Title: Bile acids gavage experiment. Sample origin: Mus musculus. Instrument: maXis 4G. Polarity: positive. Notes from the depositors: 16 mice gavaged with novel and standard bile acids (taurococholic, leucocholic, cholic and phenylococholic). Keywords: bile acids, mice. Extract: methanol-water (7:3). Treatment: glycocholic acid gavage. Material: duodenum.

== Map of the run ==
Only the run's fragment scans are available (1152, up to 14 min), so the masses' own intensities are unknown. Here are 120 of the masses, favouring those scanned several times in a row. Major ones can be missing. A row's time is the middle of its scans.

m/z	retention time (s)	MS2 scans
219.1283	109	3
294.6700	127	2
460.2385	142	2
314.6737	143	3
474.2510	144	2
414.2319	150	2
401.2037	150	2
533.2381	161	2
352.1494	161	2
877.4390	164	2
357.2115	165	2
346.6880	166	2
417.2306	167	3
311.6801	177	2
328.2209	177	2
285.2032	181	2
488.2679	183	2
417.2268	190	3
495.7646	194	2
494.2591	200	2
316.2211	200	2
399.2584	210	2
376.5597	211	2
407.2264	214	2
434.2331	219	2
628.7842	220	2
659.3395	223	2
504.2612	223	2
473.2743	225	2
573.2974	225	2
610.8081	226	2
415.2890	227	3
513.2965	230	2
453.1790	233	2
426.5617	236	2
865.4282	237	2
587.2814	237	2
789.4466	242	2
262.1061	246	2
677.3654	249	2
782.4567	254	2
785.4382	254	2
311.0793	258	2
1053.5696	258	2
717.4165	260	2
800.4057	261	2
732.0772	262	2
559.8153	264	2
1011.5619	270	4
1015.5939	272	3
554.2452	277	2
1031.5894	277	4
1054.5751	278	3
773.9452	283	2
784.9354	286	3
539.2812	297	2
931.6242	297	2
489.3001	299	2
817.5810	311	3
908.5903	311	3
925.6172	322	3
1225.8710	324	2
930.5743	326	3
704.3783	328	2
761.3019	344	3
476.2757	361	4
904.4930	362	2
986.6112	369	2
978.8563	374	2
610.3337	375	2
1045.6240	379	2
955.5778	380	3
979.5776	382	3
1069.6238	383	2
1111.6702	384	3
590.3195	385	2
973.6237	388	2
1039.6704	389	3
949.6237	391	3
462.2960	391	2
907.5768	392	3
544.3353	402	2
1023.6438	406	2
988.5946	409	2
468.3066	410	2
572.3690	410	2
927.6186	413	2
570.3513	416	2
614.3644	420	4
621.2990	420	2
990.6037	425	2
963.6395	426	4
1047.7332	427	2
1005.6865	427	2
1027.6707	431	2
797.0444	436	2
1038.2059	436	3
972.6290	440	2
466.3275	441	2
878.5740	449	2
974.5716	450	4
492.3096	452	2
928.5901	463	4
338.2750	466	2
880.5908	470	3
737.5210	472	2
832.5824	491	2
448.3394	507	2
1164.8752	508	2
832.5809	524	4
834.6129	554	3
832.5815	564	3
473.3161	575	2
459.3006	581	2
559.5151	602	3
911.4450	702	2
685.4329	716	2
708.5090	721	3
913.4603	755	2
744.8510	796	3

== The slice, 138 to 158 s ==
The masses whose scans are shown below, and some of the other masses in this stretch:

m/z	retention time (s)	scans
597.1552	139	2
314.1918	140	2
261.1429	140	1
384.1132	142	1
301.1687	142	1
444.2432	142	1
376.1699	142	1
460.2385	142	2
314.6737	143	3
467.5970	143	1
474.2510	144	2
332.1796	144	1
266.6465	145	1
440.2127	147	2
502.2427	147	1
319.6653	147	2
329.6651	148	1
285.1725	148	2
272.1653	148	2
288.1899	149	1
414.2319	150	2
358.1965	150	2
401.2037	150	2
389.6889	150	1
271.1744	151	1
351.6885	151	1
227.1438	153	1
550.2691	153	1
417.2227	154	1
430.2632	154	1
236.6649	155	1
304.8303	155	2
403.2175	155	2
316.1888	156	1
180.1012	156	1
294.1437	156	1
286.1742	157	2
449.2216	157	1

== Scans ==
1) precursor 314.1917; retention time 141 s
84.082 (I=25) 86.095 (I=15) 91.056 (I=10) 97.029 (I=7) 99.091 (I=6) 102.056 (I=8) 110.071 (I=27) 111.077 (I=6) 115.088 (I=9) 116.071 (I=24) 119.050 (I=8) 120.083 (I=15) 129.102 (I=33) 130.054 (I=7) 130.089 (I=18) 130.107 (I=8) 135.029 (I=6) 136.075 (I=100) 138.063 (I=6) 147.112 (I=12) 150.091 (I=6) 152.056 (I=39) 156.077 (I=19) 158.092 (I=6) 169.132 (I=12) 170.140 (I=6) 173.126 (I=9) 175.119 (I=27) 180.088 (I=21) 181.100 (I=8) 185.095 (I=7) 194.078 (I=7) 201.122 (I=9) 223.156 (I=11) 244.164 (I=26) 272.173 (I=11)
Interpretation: Fragments with one fitting formula: 170.140 C7H16N5+, 156.077 C6H10N3O2+, 116.071 C5H10NO2+, 110.071 C5H8N3+. Commonly read as 110.071 (histidine immonium), though other structures fit.

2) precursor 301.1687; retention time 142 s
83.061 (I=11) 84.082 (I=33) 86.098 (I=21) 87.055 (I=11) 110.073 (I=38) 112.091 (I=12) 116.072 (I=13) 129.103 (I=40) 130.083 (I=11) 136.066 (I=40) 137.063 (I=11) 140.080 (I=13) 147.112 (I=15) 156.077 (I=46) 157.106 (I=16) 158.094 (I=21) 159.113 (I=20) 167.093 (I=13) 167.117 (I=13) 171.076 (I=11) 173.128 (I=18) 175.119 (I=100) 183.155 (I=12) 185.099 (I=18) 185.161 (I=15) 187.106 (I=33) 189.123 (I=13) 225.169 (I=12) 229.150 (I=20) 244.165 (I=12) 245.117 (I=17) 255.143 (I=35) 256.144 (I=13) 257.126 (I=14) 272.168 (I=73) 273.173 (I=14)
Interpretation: Fragments with one fitting formula: 167.117 C9H15N2O+, 167.093 C7H11N4O+, 129.103 C6H13N2O+, 87.055 C3H7N2O+, 83.061 C4H7N2+.

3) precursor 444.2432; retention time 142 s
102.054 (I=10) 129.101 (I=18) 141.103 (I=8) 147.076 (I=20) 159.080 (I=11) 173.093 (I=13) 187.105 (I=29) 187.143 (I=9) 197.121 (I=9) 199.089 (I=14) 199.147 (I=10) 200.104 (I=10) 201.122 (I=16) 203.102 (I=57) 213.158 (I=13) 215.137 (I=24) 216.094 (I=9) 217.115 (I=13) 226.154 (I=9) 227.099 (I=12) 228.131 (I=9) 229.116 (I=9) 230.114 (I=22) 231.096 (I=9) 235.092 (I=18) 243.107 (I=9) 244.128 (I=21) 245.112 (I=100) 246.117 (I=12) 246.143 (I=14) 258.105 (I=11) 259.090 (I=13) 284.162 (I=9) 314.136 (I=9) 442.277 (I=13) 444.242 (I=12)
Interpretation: Fragments with one fitting formula: 147.076 C5H11N2O3+.

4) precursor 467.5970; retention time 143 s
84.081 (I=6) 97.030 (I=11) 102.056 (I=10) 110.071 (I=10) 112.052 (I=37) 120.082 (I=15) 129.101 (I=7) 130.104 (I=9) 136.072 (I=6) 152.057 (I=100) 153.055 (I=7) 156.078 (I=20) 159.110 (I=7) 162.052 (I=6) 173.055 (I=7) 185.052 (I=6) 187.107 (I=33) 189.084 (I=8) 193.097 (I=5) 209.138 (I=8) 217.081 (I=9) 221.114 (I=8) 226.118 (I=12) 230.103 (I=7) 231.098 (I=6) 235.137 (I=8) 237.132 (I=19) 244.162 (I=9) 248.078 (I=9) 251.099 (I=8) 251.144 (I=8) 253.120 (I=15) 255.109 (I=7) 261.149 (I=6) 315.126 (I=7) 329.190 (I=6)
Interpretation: Fragments with one fitting formula: 173.055 C6H9N2O4+, 153.055 C8H9O3+, 110.071 C5H8N3+.

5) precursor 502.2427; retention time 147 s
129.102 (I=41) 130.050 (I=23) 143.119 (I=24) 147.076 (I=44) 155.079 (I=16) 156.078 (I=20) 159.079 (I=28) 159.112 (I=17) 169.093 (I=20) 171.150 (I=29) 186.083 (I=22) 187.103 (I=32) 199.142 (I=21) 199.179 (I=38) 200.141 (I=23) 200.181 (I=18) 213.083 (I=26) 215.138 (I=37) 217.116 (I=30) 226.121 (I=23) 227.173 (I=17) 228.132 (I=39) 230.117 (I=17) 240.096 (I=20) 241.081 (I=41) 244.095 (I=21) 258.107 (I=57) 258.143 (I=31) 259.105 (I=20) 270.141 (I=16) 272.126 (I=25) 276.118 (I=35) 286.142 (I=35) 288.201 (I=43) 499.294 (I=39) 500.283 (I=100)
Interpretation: Fragments with one fitting formula: 171.150 C9H19N2O+, 147.076 C5H11N2O3+, 130.050 C5H8NO3+, 129.102 C6H13N2O+.

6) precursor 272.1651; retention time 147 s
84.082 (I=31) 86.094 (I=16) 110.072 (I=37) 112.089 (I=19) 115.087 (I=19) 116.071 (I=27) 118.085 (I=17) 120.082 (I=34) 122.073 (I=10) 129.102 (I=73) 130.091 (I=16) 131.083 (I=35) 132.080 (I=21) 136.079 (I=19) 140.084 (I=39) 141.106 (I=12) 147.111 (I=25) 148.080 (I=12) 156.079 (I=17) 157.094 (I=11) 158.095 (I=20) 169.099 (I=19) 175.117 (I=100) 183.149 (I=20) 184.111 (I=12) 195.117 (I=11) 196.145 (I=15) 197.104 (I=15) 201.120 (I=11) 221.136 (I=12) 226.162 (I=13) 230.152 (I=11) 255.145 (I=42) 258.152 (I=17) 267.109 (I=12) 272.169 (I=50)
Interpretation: Fragments with one fitting formula: 116.071 C5H10NO2+, 110.072 C5H8N3+. Commonly read as 110.072 (histidine immonium), though other structures fit.

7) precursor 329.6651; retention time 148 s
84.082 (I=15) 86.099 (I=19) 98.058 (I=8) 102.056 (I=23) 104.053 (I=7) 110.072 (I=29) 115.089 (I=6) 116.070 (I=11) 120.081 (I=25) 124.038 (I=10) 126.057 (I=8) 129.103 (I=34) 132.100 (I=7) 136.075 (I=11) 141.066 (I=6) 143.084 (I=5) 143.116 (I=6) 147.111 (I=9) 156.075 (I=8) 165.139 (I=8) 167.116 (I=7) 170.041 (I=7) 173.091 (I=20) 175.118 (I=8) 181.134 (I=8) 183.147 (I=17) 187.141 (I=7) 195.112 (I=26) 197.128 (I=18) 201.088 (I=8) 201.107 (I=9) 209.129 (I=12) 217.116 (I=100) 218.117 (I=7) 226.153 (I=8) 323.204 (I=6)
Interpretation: Fragments with one fitting formula: 120.081 C8H10N+, 116.070 C5H10NO2+. Commonly read as 120.081 (phenylalanine immonium), though other structures fit.

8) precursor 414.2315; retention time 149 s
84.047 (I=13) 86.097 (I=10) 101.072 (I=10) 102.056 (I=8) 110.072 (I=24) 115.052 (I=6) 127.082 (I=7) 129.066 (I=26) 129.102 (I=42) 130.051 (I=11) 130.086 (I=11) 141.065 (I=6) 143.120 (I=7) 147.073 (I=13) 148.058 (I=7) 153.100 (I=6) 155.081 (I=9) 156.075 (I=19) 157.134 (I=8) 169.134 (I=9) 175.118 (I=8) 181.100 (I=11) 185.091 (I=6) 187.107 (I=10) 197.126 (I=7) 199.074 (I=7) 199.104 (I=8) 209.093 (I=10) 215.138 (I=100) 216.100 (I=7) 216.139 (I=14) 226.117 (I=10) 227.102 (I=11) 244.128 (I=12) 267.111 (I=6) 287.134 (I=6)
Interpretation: Tentative composition C18H32N5O6+. This scan alone may not settle the call. Estimated probability 0.70.
Peak assignments:
m/z 86.097 C5H12N+
m/z 102.056 C4H8NO2+
m/z 129.066 C5H9N2O2+
m/z 129.102 C6H13N2O+
m/z 130.086 C6H12NO2+
m/z 141.065 C6H9N2O2+
m/z 155.081 C7H11N2O2+
m/z 157.134 C8H17N2O+
m/z 169.134 C9H17N2O+
m/z 175.118 C6H15N4O2+
m/z 187.107 C8H15N2O3+
m/z 199.104 C4H15N4O5+
m/z 215.138 C10H19N2O3+
m/z 227.102 C10H15N2O4+
m/z 287.134 C11H19N4O5+

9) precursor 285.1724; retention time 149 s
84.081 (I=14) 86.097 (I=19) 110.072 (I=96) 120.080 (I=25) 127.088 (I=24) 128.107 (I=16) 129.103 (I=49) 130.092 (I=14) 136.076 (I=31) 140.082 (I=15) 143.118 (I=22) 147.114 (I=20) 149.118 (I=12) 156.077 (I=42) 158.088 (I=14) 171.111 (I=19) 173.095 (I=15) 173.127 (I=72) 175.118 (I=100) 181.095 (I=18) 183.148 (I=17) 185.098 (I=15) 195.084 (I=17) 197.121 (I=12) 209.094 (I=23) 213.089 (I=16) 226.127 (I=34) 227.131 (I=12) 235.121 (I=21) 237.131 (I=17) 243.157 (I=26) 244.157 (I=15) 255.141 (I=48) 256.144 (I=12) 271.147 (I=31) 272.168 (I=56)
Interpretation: Fragments with one fitting formula: 143.118 C7H15N2O+, 140.082 C6H10N3O+, 136.076 C8H10NO+, 128.107 C7H14NO+, 86.097 C5H12N+, 84.081 C5H10N+. Commonly read as 136.076 (tyrosine immonium), 86.097 (leucine or isoleucine immonium), though other structures fit.

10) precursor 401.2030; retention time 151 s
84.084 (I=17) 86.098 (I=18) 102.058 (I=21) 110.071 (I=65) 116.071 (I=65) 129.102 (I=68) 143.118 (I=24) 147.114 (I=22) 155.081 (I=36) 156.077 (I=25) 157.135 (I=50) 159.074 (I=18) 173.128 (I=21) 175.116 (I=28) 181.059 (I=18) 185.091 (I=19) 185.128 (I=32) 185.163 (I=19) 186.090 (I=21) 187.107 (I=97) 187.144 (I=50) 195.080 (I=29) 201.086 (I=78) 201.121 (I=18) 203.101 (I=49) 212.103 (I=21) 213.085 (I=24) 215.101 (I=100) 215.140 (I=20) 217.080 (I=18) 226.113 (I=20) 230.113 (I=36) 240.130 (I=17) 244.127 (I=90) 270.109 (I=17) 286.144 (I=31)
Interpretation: Fragments with one fitting formula: 173.128 C8H17N2O2+, 143.118 C7H15N2O+, 110.071 C5H8N3+. Commonly read as 110.071 (histidine immonium), though other structures fit.

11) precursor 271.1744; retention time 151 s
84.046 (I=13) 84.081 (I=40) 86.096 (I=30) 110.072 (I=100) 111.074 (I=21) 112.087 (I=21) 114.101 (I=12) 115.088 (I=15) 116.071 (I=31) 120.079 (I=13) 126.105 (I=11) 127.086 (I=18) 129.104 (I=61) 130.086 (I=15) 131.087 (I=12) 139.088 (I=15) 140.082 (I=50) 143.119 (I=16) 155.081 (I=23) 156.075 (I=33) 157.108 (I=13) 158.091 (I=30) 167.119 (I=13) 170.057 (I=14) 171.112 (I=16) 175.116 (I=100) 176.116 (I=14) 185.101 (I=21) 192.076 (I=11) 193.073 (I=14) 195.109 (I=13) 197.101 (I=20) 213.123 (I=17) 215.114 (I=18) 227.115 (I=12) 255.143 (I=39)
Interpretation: Tentative composition C12H23N4O3+. This scan alone may not settle the call.

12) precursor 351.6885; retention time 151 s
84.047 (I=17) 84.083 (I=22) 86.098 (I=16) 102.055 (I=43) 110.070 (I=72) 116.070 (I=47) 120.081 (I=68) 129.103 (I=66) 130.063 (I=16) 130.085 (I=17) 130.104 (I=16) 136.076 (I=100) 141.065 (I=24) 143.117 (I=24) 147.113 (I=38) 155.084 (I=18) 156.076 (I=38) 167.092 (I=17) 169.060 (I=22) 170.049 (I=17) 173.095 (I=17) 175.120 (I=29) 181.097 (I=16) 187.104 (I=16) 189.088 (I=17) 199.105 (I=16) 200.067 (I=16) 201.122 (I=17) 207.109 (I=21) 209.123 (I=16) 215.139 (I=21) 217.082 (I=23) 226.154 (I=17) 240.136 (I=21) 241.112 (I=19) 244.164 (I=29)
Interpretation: Fragments with one fitting formula: 147.113 C6H15N2O2+, 141.065 C6H9N2O2+, 136.076 C8H10NO+, 116.070 C5H10NO2+, 102.055 C4H8NO2+. Commonly read as 136.076 (tyrosine immonium), though other structures fit.

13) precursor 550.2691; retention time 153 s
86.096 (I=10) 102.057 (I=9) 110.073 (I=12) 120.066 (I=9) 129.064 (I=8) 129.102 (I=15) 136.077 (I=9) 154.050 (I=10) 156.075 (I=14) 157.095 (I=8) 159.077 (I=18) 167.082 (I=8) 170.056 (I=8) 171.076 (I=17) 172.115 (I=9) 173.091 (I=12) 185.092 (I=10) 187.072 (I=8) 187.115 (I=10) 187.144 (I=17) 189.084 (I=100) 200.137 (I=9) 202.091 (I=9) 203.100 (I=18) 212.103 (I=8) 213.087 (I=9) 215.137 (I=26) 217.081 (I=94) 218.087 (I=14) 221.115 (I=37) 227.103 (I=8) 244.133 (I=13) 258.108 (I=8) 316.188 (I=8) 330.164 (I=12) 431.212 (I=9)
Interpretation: Tentative composition C22H40N5O11+. Estimated probability 0.54.
Peak assignments:
m/z 86.096 C5H12N+
m/z 120.066 C4H10NO3+
m/z 129.102 C6H13N2O+
m/z 154.050 C7H8NO3+
m/z 159.077 C6H11N2O3+
m/z 170.056 C6H8N3O3+
m/z 171.076 C7H11N2O3+
m/z 173.091 C7H13N2O3+
m/z 185.092 C8H13N2O3+
m/z 187.072 C7H11N2O4+
m/z 187.144 C9H19N2O2+
m/z 212.103 C9H14N3O3+
m/z 213.087 C9H13N2O4+
m/z 217.081 C8H13N2O5+
m/z 221.115 C11H15N3O2+•
m/z 227.103 C10H15N2O4+
m/z 244.133 C15H18NO2+
m/z 258.108 C10H16N3O5+
m/z 431.212 C18H31N4O8+

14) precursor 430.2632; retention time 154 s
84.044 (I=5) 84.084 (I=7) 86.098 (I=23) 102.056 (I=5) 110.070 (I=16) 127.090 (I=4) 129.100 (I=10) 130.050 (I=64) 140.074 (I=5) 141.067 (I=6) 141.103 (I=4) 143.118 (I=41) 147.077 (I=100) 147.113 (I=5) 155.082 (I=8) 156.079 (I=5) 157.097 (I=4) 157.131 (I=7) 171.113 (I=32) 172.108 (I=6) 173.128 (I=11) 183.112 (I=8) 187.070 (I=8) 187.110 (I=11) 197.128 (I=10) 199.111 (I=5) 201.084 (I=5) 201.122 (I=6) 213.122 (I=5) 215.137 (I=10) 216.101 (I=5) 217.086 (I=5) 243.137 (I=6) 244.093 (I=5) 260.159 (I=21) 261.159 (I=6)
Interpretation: Likely formula C19H35N5O6 ([M+H]+, ion C19H36N5O6+). Estimated probability 0.87.
Peak assignments:
m/z 84.044 C4H6NO+
m/z 110.070 C5H8N3+
m/z 130.050 C5H8NO3+
m/z 141.103 C7H13N2O+
m/z 143.118 C7H15N2O+
m/z 147.077 C5H11N2O3+
m/z 147.113 C6H15N2O2+
m/z 155.082 C7H11N2O2+
m/z 157.097 C7H13N2O2+
m/z 171.113 C8H15N2O2+
m/z 172.108 C7H14N3O2+
m/z 173.128 C8H17N2O2+
m/z 183.112 C9H15N2O2+
m/z 187.070 C7H11N2O4+
m/z 187.110 C11H13N3+•
m/z 197.128 C10H17N2O2+
m/z 216.101 C13H14NO2+
m/z 217.086 C13H13O3+
m/z 243.137 C16H19O2+
m/z 244.093 C9H14N3O5+
m/z 260.159 C11H22N3O4+

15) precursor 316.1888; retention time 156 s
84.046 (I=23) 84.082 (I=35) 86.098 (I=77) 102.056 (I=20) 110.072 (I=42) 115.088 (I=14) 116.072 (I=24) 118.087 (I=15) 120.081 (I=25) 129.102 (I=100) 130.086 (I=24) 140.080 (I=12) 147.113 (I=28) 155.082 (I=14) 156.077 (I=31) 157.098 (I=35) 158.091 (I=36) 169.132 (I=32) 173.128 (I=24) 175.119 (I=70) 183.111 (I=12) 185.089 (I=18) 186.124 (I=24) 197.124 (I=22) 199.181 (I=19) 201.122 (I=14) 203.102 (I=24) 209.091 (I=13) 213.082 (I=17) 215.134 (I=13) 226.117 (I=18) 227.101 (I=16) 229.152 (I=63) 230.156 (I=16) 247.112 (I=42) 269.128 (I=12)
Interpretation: Tentative composition C19H26NO3+. The call may need more than this one scan. Much of the strong signal is not assigned to this ion.

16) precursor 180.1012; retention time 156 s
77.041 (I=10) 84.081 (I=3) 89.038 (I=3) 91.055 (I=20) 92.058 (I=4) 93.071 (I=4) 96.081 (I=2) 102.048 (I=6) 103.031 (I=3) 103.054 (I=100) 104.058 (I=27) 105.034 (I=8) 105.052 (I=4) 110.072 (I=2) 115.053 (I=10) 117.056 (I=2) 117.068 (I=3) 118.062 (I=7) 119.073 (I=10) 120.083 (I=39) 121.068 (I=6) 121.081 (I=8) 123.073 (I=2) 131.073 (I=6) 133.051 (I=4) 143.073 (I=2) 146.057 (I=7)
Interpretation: Tentative composition C10H14NO2+. The call may need more than this one scan. Estimated probability 0.65.
Peak assignments:
m/z 91.055 C7H7+
m/z 103.054 C8H7+
m/z 105.034 C7H5O+
m/z 115.053 C9H7+

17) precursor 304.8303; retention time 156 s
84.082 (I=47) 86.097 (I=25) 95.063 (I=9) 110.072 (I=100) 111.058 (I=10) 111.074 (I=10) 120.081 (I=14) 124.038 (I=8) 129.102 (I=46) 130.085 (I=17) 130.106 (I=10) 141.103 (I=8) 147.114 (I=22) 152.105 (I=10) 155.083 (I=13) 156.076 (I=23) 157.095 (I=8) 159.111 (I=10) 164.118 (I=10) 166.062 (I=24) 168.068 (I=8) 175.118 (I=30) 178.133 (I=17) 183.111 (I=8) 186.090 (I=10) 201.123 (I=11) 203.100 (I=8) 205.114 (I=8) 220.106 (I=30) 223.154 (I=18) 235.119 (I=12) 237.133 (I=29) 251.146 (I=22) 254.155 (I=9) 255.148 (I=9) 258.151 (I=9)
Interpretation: No confident match or formula.

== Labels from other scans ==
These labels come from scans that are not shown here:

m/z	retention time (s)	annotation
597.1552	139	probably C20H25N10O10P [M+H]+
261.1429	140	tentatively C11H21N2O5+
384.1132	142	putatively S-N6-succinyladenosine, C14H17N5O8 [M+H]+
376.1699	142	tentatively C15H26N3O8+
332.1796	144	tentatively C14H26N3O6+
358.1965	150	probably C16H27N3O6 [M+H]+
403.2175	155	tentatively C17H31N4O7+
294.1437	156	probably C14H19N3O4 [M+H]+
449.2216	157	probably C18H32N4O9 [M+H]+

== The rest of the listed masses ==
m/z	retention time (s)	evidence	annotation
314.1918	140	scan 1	not assigned
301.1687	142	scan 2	not assigned
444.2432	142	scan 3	not assigned
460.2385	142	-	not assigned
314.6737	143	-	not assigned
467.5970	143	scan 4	not assigned
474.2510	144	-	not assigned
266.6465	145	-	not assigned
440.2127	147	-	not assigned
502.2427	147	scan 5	not assigned
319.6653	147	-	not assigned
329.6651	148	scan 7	not assigned
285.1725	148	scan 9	not assigned
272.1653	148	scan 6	not assigned
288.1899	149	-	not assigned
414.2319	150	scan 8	tentatively C18H32N5O6+
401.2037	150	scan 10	not assigned
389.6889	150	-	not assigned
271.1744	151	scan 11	tentatively C12H23N4O3+
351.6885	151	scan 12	not assigned
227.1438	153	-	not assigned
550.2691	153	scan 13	tentatively C22H40N5O11+
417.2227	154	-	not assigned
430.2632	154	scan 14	probably C19H35N5O6 [M+H]+
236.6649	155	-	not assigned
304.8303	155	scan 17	not assigned
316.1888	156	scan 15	tentatively C19H26NO3+ (the spectrum may be mixed)
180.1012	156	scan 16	tentatively C10H14NO2+
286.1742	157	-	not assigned